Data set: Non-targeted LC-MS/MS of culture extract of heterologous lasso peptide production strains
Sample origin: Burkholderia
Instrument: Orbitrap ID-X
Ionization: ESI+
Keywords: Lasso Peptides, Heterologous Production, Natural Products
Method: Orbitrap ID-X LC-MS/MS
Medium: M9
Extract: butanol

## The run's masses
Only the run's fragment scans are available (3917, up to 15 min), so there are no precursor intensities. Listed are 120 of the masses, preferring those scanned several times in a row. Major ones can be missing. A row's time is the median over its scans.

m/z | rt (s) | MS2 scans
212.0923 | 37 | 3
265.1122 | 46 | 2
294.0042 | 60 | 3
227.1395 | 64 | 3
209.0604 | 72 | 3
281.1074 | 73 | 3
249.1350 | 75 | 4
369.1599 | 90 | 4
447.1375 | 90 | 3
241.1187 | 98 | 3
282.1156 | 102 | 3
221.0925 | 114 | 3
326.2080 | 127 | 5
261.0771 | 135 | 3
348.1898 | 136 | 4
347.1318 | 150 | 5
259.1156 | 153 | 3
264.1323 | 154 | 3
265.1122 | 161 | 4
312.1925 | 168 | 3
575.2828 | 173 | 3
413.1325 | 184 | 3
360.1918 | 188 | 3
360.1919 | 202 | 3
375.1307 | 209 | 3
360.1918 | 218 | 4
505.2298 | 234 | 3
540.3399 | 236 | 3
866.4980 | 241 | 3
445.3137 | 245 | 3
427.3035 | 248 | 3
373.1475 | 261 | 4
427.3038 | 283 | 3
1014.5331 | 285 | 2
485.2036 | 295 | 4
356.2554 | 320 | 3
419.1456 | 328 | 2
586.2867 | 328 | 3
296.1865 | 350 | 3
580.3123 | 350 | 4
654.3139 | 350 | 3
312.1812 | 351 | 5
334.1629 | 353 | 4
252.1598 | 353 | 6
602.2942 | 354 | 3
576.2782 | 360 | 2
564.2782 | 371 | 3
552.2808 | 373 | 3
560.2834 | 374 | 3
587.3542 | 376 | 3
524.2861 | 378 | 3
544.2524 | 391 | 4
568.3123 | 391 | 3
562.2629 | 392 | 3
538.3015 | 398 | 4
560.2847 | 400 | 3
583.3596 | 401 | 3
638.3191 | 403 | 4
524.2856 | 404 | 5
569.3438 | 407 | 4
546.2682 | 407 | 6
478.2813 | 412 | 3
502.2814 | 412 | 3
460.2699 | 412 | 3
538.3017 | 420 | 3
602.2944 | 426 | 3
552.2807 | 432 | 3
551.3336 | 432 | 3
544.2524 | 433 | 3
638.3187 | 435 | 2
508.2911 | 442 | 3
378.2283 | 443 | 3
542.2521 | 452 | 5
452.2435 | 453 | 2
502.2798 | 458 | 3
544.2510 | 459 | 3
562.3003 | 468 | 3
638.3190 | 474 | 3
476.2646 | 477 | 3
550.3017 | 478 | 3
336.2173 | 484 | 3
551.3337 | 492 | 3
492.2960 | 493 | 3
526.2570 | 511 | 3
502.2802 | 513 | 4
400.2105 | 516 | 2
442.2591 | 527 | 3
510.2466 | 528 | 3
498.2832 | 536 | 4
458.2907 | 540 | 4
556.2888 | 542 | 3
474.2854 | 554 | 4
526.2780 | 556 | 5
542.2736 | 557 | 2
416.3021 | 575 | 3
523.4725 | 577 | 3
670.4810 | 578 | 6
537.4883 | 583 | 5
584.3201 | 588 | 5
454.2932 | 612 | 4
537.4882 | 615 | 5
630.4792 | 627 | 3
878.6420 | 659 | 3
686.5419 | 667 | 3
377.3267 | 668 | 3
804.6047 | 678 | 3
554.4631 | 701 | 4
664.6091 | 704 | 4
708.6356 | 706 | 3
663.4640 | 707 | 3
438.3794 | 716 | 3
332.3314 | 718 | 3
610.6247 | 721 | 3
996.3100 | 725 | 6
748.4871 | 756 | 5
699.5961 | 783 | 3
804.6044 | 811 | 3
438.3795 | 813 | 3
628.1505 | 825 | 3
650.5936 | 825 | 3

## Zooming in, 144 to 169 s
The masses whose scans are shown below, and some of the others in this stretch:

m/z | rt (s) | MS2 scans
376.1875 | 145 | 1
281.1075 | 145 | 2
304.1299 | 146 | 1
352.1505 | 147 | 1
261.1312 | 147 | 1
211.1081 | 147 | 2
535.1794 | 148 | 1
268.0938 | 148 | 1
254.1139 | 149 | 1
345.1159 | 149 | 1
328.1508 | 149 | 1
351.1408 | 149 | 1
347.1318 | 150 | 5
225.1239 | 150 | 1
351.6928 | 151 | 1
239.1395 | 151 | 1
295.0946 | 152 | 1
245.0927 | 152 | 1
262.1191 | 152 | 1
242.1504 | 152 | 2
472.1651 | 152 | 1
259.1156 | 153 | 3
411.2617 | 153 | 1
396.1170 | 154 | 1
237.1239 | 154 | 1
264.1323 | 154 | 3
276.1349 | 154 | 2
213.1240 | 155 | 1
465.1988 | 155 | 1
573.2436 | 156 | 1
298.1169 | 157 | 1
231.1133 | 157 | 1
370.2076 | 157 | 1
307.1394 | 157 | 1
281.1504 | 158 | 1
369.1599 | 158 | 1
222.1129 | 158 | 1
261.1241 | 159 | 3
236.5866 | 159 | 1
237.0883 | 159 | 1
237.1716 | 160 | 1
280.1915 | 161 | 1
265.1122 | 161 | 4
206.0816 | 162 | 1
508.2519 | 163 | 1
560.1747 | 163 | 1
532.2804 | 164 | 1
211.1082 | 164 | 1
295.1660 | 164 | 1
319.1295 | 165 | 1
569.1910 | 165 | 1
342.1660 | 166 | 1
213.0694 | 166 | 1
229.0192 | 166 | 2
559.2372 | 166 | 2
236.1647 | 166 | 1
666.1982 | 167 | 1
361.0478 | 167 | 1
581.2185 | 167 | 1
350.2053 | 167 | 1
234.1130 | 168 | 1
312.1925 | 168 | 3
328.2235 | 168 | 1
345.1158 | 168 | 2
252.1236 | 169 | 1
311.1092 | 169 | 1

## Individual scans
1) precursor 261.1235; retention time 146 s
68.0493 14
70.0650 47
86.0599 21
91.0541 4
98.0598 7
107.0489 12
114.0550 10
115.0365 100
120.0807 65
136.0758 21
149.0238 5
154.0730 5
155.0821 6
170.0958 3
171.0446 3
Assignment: C14H17N2O3+; most likely C14H16N2O3 as [M+H]+. No structure assigned. (p = 0.89). Likely class: Carboxylic acids and derivatives.
Fragment ions:
68.0493 = C4H6N+ loss of C10H11NO3
70.0650 = C4H8N+ loss of C10H9NO3
86.0599 = C4H8NO+ loss of C10H9NO2
91.0541 = C7H7+ loss of C7H10N2O3
98.0598 = C5H8NO+ loss of C9H9NO2
107.0489 = C7H7O+ loss of C7H10N2O2
114.0550 = C5H8NO2+ loss of C9H9NO
120.0807 = C8H10N+ loss of C6H7NO3
136.0758 = C8H10NO+ loss of C6H7NO2
149.0238 = C8H5O3+ loss of C6H12N2
155.0821 = C7H11N2O2+ loss of C7H6O

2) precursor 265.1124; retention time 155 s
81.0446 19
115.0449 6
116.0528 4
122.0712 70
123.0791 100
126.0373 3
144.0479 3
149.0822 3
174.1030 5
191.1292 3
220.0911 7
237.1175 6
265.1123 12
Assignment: Composition C12H17N4OS+; not identified further. (p = 1.00).
Fragment ions:
81.0446 = C4H5N2+ loss of C8H12N2OS
116.0528 = C5H10NS+ loss of C7H7N3O
122.0712 = C6H8N3+ loss of C6H9NOS
123.0791 = C6H9N3+•
174.1030 = C10H12N3+ loss of C2H5NOS
220.0911 = C11H14N3S+ loss of CH3NO
237.1175 = C11H17N4S+ loss of CO
265.1123 = precursor

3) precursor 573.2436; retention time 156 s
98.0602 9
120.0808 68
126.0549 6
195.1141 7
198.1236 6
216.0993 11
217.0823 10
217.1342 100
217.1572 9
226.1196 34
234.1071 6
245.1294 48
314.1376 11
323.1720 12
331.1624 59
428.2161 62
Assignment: Tentatively Cyclo(S-Phe-S-Gln), NC(=O)CCC1NC(=O)C(Cc2ccccc2)NC1=O or a related isomer (C14H17N3O3, [2M+Na]+). (p = 0.59). Likely class: Carboxylic acids and derivatives. Another ion of the same compound would help confirm this.
Fragment ions:
98.0602 = C5H8NO+
120.0808 = C8H10N+
126.0549 = C6H8NO2+
198.1236 = C9H16N3O2+
216.0993 = C11H15NNaO2+
217.1342 = C13H17N2O+

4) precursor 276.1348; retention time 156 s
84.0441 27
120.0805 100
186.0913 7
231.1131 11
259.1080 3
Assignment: Appears at about the same time as scan 3, and the two masses fit one molecule, C14H17N3O3, as [2M+Na]+ there and [M+H]+ here. Tentatively Cyclo(S-Phe-S-Gln), NC(=O)CCC1NC(=O)C(Cc2ccccc2)NC1=O or a related isomer (C14H17N3O3, [M+H]+). (p = 0.65). Likely class: Carboxylic acids and derivatives.
Fragment ions:
84.0441 = C4H6NO+ loss of C10H12N2O2
120.0805 = C8H10N+ loss of C6H8N2O3
186.0913 = C12H12NO+ loss of C2H6N2O2
231.1131 = C13H15N2O2+ loss of CH3NO

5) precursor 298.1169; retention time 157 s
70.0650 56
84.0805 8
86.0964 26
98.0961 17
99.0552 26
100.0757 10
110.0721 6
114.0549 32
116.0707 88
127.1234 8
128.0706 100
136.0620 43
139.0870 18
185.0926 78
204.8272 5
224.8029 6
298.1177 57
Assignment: Tentatively tryptophylalanine, CC(NC(=O)C(N)Cc1c[nH]c2ccccc12)C(=O)O or a related isomer (C14H17N3O3, [M+Na]+). (p = 0.53). Likely class: Carboxylic acids and derivatives. Another ion of the same compound would help confirm this.
Fragment ions:
70.0650 = C4H8N+
84.0805 = C5H10N+
86.0964 = C5H12N+
98.0961 = C6H12N+
99.0552 = C4H7N2O+ loss of C10H10NNaO2
100.0757 = C5H10NO+ loss of C9H7N2NaO2
110.0721 = C5H8N3+ loss of C9H9NaO3
114.0549 = C5H8NO2+ loss of C9H9N2NaO
116.0707 = C5H10NO2+ loss of C9H7N2NaO
128.0706 = C6H10NO2+ loss of C8H7N2NaO
139.0870 = C7H11N2O+ loss of C7H6NNaO2
185.0926 = C8H13N2O3+ loss of C6H4NNa
298.1177 = precursor

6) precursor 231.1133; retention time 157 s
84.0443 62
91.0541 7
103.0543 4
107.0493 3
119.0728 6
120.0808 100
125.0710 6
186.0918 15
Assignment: Composition C13H15N2O2+; not identified further. (p = 0.99).
Fragment ions:
84.0443 = C4H6NO+ loss of C9H9NO
91.0541 = C7H7+ loss of C6H8N2O2
120.0808 = C8H10N+ loss of C5H5NO2
125.0710 = C6H9N2O+ loss of C7H6O
186.0918 = C12H12NO+ loss of CH3NO

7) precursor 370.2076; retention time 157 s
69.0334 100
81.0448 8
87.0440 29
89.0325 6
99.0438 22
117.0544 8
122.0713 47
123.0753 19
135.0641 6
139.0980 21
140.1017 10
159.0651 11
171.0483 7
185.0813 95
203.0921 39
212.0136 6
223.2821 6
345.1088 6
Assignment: By mass alone: 122.0713 C6H8N3+, 117.0544 C5H9O3+, 99.0438 C5H7O2+, 87.0440 C4H7O2+, 81.0448 C4H5N2+, 69.0334 C4H5O+.

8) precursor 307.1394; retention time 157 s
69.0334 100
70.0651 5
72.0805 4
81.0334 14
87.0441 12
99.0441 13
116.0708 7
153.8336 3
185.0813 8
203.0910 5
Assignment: C13H23O8+; most likely C13H22O8 as [M+H]+. No structure assigned. (p = 0.96).
Fragment ions:
69.0334 = C4H5O+
81.0334 = C5H5O+
87.0441 = C4H7O2+
99.0441 = C5H7O2+
185.0813 = C9H13O4+ loss of C4H10O4
203.0910 = C9H15O5+ loss of C4H8O3

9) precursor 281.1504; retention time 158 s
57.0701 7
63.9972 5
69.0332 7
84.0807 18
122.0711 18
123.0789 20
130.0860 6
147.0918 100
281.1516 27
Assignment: Composition C14H21N2O4+; not identified further. A better scan would help confirm this. (p = 0.91).
Fragment ions:
57.0701 = C4H9+
69.0332 = C4H5O+
84.0807 = C5H10N+ loss of C9H11NO4
130.0860 = C6H12NO2+ loss of C8H9NO2
147.0918 = C9H11N2+ loss of C5H10O4
281.1516 = precursor

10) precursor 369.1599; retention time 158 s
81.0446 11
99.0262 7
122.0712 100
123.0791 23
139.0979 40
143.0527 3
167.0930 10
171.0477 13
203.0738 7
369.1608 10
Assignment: By mass alone: 139.0979 C6H11N4+, 122.0712 C6H8N3+, 81.0446 C4H5N2+. Ranked ion formulas (unconfirmed): C16H25N4O4S+, score 0.30.

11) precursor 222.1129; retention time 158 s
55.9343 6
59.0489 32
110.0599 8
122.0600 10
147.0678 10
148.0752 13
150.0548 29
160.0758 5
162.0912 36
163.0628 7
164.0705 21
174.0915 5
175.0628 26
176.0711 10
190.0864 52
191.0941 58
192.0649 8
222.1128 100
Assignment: Composition C12H16NO3+; not identified further. (p = 0.95).
Fragment ions:
59.0489 = C3H7O+ loss of C9H9NO2
110.0599 = C6H8NO+ loss of C6H8O2
122.0600 = C7H8NO+ loss of C5H8O2
147.0678 = C9H9NO+•
148.0752 = C9H10NO+ loss of C3H6O2
150.0548 = C8H8NO2+ loss of C4H8O
160.0758 = C10H10NO+ loss of C2H6O2
162.0912 = C10H12NO+ loss of C2H4O2
163.0628 = C9H9NO2+•
164.0705 = C9H10NO2+ loss of C3H6O
174.0915 = C11H12NO+ loss of CH4O2
175.0628 = C10H9NO2+•
176.0711 = C10H10NO2+ loss of C2H6O
190.0864 = C11H12NO2+ loss of CH4O
191.0941 = C11H13NO2+•
192.0649 = C10H10NO3+ loss of C2H6
222.1128 = precursor

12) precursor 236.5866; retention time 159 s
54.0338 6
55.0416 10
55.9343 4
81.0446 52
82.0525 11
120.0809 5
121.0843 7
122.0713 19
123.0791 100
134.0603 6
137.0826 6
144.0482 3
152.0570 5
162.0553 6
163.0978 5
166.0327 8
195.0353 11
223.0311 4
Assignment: Unassigned.

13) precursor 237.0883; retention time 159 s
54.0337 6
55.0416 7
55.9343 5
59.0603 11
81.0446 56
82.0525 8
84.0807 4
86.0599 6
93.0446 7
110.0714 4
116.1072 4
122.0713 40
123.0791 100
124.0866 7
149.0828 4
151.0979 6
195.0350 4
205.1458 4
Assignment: By mass alone: 151.0979 C7H11N4+, 124.0866 C6H10N3+, 122.0713 C6H8N3+, 93.0446 C5H5N2+, 86.0599 C4H8NO+, 81.0446 C4H5N2+, 59.0603 C2H7N2+, 54.0337 C3H4N+.

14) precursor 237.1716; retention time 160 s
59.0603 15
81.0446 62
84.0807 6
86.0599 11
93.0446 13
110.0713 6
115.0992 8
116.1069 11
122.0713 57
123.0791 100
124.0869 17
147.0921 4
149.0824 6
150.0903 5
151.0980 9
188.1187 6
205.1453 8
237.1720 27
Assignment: Ranked ion formulas (unconfirmed): C12H21N4O+, score 0.65. If C12H21N4O+: fragment formulas: 205.1453 C11H17N4+, 188.1187 C11H14N3+, 151.0980 C7H11N4+, 149.0824 C7H9N4+, 124.0869 C6H10N3+, 122.0713 C6H8N3+, 116.1069 C6H14NO+, 110.0713 C5H8N3+, 93.0446 C5H5N2+, 86.0599 C4H8NO+, 84.0807 C5H10N+, 81.0446 C4H5N2+, 59.0603 C2H7N2+.

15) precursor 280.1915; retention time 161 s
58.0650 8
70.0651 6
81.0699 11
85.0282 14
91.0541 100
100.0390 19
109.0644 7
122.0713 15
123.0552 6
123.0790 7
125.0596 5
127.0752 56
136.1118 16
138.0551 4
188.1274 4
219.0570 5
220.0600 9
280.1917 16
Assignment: Tentative composition C16H26NO3+. (p = 0.82).
Fragment ions:
58.0650 = C3H8N+
70.0651 = C4H8N+
81.0699 = C6H9+ loss of C10H17NO3
85.0282 = C4H5O2+ loss of C12H21NO
91.0541 = C7H7+ loss of C9H19NO3
100.0390 = C4H6NO2+ loss of C12H20O
109.0644 = C7H9O+ loss of C9H17NO2
125.0596 = C7H9O2+ loss of C9H17NO
127.0752 = C7H11O2+ loss of C9H15NO
136.1118 = C9H14N+ loss of C7H12O3
188.1274 = C9H18NO3+ loss of C7H8
280.1917 = precursor

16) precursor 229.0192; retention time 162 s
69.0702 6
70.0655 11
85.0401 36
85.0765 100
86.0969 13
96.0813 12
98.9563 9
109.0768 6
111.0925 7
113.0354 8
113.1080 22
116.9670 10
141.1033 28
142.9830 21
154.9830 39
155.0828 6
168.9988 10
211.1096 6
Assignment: Losses from the precursor: C2H4O2 to 168.9988.

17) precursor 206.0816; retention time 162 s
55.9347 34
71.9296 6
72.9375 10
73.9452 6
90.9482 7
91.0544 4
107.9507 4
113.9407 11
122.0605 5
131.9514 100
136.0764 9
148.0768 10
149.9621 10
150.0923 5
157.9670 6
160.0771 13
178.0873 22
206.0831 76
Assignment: Losses from the precursor: CO to 178.0873. By mass alone: 122.0605 C7H8NO+.

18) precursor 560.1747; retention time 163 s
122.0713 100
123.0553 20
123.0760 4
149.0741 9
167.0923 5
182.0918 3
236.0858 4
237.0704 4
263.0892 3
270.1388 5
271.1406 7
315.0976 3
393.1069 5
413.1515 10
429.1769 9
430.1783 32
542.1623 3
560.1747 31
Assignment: By mass alone: 123.0553 C6H7N2O+, 122.0713 C6H8N3+.

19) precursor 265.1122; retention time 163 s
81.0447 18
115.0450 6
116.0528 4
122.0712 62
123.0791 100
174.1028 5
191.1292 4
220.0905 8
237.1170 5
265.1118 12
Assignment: Composition C12H17N4OS+; not identified further. (p = 1.00). Likely class: Diazines.
Fragment ions:
81.0447 = C4H5N2+ loss of C8H12N2OS
116.0528 = C5H10NS+ loss of C7H7N3O
122.0712 = C6H8N3+ loss of C6H9NOS
123.0791 = C6H9N3+•
174.1028 = C10H12N3+ loss of C2H5NOS
220.0905 = C11H14N3S+ loss of CH3NO
237.1170 = C11H17N4S+ loss of CO
265.1118 = precursor

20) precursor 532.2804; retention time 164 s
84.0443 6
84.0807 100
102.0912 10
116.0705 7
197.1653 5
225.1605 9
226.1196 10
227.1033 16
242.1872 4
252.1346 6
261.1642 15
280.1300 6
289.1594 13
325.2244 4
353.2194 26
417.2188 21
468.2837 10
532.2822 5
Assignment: By mass alone: 116.0705 C5H10NO2+, 102.0912 C5H12NO+, 84.0807 C5H10N+, 84.0443 C4H6NO+. Possible markers: 84.0807 (lysine or pipecolate immonium).

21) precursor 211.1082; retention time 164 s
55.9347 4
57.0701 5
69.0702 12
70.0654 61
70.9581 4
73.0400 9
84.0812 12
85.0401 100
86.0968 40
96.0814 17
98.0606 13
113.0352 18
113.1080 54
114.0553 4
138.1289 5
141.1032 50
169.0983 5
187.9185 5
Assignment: Composition C10H15N2O3+; not identified further. (p = 0.99). Likely class: Carboxylic acids and derivatives.
Fragment ions:
57.0701 = C4H9+ loss of C6H6N2O3
69.0702 = C5H9+ loss of C5H6N2O3
70.0654 = C4H8N+ loss of C6H7NO3
73.0400 = C2H5N2O+ loss of C8H10O2
84.0812 = C5H10N+ loss of C5H5NO3
85.0401 = C3H5N2O+ loss of C7H10O2
86.0968 = C5H12N+ loss of C5H3NO3
96.0814 = C6H10N+ loss of C4H5NO3
98.0606 = C5H8NO+ loss of C5H7NO2
113.0352 = C4H5N2O2+ loss of C6H10O
113.1080 = C6H13N2+ loss of C4H2O3

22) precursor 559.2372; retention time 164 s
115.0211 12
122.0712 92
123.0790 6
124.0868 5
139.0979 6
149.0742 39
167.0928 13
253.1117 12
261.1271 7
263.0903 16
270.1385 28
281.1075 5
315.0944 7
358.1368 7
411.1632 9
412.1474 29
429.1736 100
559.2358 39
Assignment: C23H39N6O6S2+; most likely C23H38N6O6S2 as [M+H]+. No structure assigned. (p = 0.83).
Chance of each structure for C23H38N6O6S2 [M+H]+:
10% CC(=C(CCO)SSCCNC(=O)CCNC(=O)C(O)C(C)(C)CO)N(C=O)Cc1cnc(C)nc1N (in silico)
90% none of these
Fragment ions:
115.0211 = C5H7OS+
122.0712 = C6H8N3+
124.0868 = C6H10N3+
139.0979 = C6H11N4+
149.0742 = C5H13N2OS+
167.0928 = C7H11N4O+
253.1117 = C11H17N4OS+
263.0903 = C14H15O5+
270.1385 = C11H20N5OS+
358.1368 = C14H24N5O2S2+
412.1474 = C17H26N5O3S2+ loss of C6H13NO3
429.1736 = C17H29N6O3S2+ loss of C6H10O3
559.2358 = precursor

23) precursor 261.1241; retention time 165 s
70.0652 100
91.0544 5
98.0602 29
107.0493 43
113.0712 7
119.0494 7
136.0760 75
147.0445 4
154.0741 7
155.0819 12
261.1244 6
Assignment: cyclo(tyrosyl-prolyl), C14H16N2O3, [M+H]+, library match (level 2). SMILES O=C1C(Cc2ccc(O)cc2)N=C(O)C2CCCN12.
Fragment ions:
70.0652 = C4H8N+ pyrrolinium (proline/pyrrolidine immonium)
98.0602 = C5H8NO+ loss of C9H9NO2
107.0493 = C7H7O+ hydroxybenzyl
113.0712 = C5H9N2O+ loss of C9H8O2
119.0494 = C8H7O+ loss of C6H10N2O2
136.0760 = C8H10NO+ tyrosine immonium
147.0445 = C9H7O2+ loss of C5H10N2O
155.0819 = C7H11N2O2+ from *C1N=C(O)C2CCCN2C1=O
261.1244 = precursor

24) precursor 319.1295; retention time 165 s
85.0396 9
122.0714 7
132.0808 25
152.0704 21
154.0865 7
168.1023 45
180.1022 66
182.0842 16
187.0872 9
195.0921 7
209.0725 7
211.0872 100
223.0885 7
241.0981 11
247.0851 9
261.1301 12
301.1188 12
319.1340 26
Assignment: Tentative composition C16H19N2O5+. (p = 0.65).
Fragment ions:
85.0396 = C3H5N2O+
132.0808 = C9H10N+ loss of C7H9NO5
152.0704 = C8H10NO2+ loss of C8H9NO3
154.0865 = C8H12NO2+ loss of C8H7NO3
168.1023 = C9H14NO2+ loss of C7H5NO3
180.1022 = C10H14NO2+ loss of C6H5NO3
182.0842 = C12H10N2+•
187.0872 = C11H11N2O+ loss of C5H8O4
195.0921 = C13H11N2+ loss of C3H8O5
211.0872 = C13H11N2O+ loss of C3H8O4
241.0981 = C14H13N2O2+ loss of C2H6O3
301.1188 = C16H17N2O4+ loss of H2O

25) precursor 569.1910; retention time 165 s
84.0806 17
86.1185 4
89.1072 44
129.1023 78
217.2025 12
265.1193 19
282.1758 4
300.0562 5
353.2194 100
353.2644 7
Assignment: By mass alone: 129.1023 C6H13N2O+, 89.1072 C4H13N2+, 84.0806 C5H10N+. Possible markers: 84.0806 (lysine or pipecolate immonium).

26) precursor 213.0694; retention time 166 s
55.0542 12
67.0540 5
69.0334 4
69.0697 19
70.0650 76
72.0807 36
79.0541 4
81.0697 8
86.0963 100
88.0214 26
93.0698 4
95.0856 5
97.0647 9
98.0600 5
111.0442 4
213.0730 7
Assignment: Tentative composition C9H13N2O2S+. This spectrum alone may not be enough to confirm it. (p = 0.84).
Chance of each structure:
32% 5-thia-1,7-diazatricyclo[7.3.0.03,7]dodecane-2,8-dione, O=C1C2CSCN2C(=O)C2CCCN12 as [M+H]+
3% C=CCC1N=C(O)C2CSCN2C1=O as [M+H]+ (in silico)
3% O=C(O)C1CCCN1C(=O)C1CSCN1 as [M+H-H2O]+
62% none of these
Fragment ions:
55.0542 = C4H7+ loss of C5H6N2O2S
67.0540 = C5H7+ loss of C4H6N2O2S
69.0697 = C5H9+ loss of C4H4N2O2S
70.0650 = C4H8N+ loss of C5H5NO2S
72.0807 = C4H10N+ loss of C5H3NO2S
79.0541 = C6H7+ loss of C3H6N2O2S
81.0697 = C6H9+ loss of C3H4N2O2S
88.0214 = C3H6NS+ loss of C6H7NO2
95.0856 = C7H11+ loss of C2H2N2O2S
97.0647 = C6H9O+ loss of C3H4N2OS
98.0600 = C5H8NO+ loss of C4H5NOS

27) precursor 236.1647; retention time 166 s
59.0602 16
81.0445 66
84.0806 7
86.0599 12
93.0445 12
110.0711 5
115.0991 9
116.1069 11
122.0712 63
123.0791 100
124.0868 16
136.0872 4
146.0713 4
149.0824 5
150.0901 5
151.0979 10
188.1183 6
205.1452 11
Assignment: Composition C14H22NO2+; not identified further. A better scan would help confirm this.

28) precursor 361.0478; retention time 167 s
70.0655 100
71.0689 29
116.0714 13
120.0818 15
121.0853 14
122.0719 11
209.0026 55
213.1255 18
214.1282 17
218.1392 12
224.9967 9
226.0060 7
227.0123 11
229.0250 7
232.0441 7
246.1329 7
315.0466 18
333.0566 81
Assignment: By mass alone: 121.0853 C5H13O3+, 70.0655 C4H8N+. Possible markers: 70.0655 (proline immonium).

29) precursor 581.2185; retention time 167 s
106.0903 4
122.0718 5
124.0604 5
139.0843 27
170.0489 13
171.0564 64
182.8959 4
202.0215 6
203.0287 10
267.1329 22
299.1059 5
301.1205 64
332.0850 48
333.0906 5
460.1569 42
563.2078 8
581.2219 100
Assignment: Appears at about the same time as scan 22, and together they fit one molecule, C23H38N6O6S2, as [M+H]+ there and [M+Na]+ here. So this ion is probably C23H38N6NaO6S2+.
Fragment ions:
122.0718 = C6H8N3+
124.0604 = C3H10NO4+
139.0843 = C5H12N2NaO+
171.0564 = C5H12N2NaOS+
563.2078 = C23H36N6NaO5S2+ loss of H2O
581.2219 = precursor

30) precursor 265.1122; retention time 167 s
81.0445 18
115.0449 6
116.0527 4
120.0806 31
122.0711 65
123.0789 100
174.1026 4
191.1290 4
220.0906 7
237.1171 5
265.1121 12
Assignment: Composition C12H17N4OS+; not identified further. (p = 1.00). Likely class: Diazines.
Fragment ions:
81.0445 = C4H5N2+ loss of C8H12N2OS
116.0527 = C5H10NS+ loss of C7H7N3O
120.0806 = C8H10N+ loss of C4H7N3OS
122.0711 = C6H8N3+ loss of C6H9NOS
123.0789 = C6H9N3+•
174.1026 = C10H12N3+ loss of C2H5NOS
220.0906 = C11H14N3S+ loss of CH3NO
237.1171 = C11H17N4S+ loss of CO
265.1121 = precursor

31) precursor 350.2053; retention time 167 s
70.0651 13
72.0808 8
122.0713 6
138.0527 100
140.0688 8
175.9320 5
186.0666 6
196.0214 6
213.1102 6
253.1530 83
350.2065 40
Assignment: C16H29N3NaO4+; most likely C16H29N3O4 as [M+Na]+. No structure assigned. (p = 0.96).
Chance of each structure for C16H29N3O4 [M+Na]+:
22% Val-Leu-Pro, CC(C)CC(NC(=O)C(N)C(C)C)C(=O)N1CCCC1C(=O)O
14% Val-Ile-Pro, CCC(C)C(NC(=O)C(N)C(C)C)C(=O)N1CCCC1C(=O)O
64% none of these
Fragment ions:
70.0651 = C4H8N+
72.0808 = C4H10N+
122.0713 = C6H8N3+
138.0527 = C5H9NNaO2+
140.0688 = C5H11NNaO2+
213.1102 = C9H18NaO4+ loss of C7H11N3
253.1530 = C11H22N2NaO3+ loss of C5H7NO
350.2065 = precursor

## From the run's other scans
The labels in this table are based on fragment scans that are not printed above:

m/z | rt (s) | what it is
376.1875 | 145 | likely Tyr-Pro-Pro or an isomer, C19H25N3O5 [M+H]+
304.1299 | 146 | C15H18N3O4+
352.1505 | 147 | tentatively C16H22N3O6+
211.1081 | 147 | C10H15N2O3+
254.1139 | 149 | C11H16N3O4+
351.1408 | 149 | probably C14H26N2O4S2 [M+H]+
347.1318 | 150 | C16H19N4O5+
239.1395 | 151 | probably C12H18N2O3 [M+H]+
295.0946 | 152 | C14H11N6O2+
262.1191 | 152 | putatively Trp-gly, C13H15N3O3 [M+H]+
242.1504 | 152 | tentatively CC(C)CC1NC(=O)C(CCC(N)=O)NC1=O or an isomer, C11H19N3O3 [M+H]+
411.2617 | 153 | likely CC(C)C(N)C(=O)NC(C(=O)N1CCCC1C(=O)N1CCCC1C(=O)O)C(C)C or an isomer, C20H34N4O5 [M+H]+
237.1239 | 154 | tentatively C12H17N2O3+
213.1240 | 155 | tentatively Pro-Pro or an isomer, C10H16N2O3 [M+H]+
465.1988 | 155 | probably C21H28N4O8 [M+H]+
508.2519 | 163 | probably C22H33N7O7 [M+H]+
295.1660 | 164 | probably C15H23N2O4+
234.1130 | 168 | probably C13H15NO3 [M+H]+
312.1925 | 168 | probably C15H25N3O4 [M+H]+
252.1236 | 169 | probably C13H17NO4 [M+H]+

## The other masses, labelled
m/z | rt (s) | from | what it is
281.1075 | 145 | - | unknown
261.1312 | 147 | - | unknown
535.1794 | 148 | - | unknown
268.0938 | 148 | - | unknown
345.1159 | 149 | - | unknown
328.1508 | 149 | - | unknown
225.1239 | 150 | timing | probably [M+H-NH3]+ of the molecule that gives 242.1504 (tentatively CC(C)CC1NC(=O)C(CCC(N)=O)NC1=O or an isomer)
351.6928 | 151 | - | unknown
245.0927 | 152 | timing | probably [M+H-NH3]+ of the molecule that gives 262.1191 (putatively Trp-gly)
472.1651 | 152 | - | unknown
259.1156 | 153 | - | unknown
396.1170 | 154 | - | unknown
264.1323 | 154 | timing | probably [M+Na]+ of the molecule that gives 242.1504 (tentatively CC(C)CC1NC(=O)C(CCC(N)=O)NC1=O or an isomer)
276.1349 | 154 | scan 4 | tentatively Cyclo(S-Phe-S-Gln) or an isomer, C14H17N3O3 [M+H]+
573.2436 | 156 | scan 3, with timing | probably [2M+Na]+ of the molecule that gives 276.1349 (tentatively Cyclo(S-Phe-S-Gln) or an isomer)
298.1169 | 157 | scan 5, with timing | tentatively tryptophylalanine or an isomer, C14H17N3O3 [M+Na]+, though it may just be [M+Na]+ of the molecule that gives 276.1349 (tentatively Cyclo(S-Phe-S-Gln) or an isomer)
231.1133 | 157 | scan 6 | C13H15N2O2+
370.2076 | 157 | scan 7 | unknown
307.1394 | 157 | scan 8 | probably C13H22O8 [M+H]+
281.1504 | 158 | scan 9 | probably C14H21N2O4+
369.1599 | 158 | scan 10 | unknown
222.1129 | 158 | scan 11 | C12H16NO3+
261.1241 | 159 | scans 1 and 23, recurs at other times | putatively cyclo(tyrosyl-prolyl), C14H16N2O3 [M+H]+ (perhaps background, or a peak's tail)
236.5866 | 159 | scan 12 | unknown
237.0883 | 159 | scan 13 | unknown
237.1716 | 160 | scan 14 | unknown
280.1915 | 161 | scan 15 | tentatively C16H26NO3+
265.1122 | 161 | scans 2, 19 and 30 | C12H17N4OS+
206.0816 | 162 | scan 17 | unknown
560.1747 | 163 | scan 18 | unknown
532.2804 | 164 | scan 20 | unknown
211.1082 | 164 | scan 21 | C10H15N2O3+
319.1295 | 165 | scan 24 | tentatively C16H19N2O5+
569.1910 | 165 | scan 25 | unknown
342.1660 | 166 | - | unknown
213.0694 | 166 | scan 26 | tentatively C9H13N2O2S+
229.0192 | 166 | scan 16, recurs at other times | unknown (perhaps background, or a peak's tail)
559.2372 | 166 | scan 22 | probably C23H38N6O6S2 [M+H]+
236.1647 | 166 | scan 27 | probably C14H22NO2+
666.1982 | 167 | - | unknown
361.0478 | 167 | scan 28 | unknown
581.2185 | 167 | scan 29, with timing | probably [M+Na]+ of the molecule that gives 559.2372 (C23H38N6O6S2)
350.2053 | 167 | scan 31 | probably C16H29N3O4 [M+Na]+
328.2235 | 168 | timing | probably [M+H]+ of the molecule that gives 350.2053 (C16H29N3O4)
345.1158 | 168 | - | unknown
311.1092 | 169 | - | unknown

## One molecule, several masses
- At 152 s, 2 masses probably come from one molecule, putatively Trp-gly (C13H15N3O3): 262.1191 [M+H]+ and 245.0927 [M+H-NH3]+.
- At 152 s, 3 masses probably come from one molecule, tentatively CC(C)CC1NC(=O)C(CCC(N)=O)NC1=O or an isomer (C11H19N3O3): 242.1504 [M+H]+, 264.1323 [M+Na]+ and 225.1239 [M+H-NH3]+.
- At 154 s, 2 masses probably come from one molecule, tentatively Cyclo(S-Phe-S-Gln) or an isomer (C14H17N3O3): 276.1349 [M+H]+ and 573.2436 [2M+Na]+.
- At 166 s, 2 masses probably come from one molecule, C23H38N6O6S2: 559.2372 [M+H]+ and 581.2185 [M+Na]+.
- At 167 s, 2 masses probably come from one molecule, C16H29N3O4: 350.2053 [M+Na]+ and 328.2235 [M+H]+.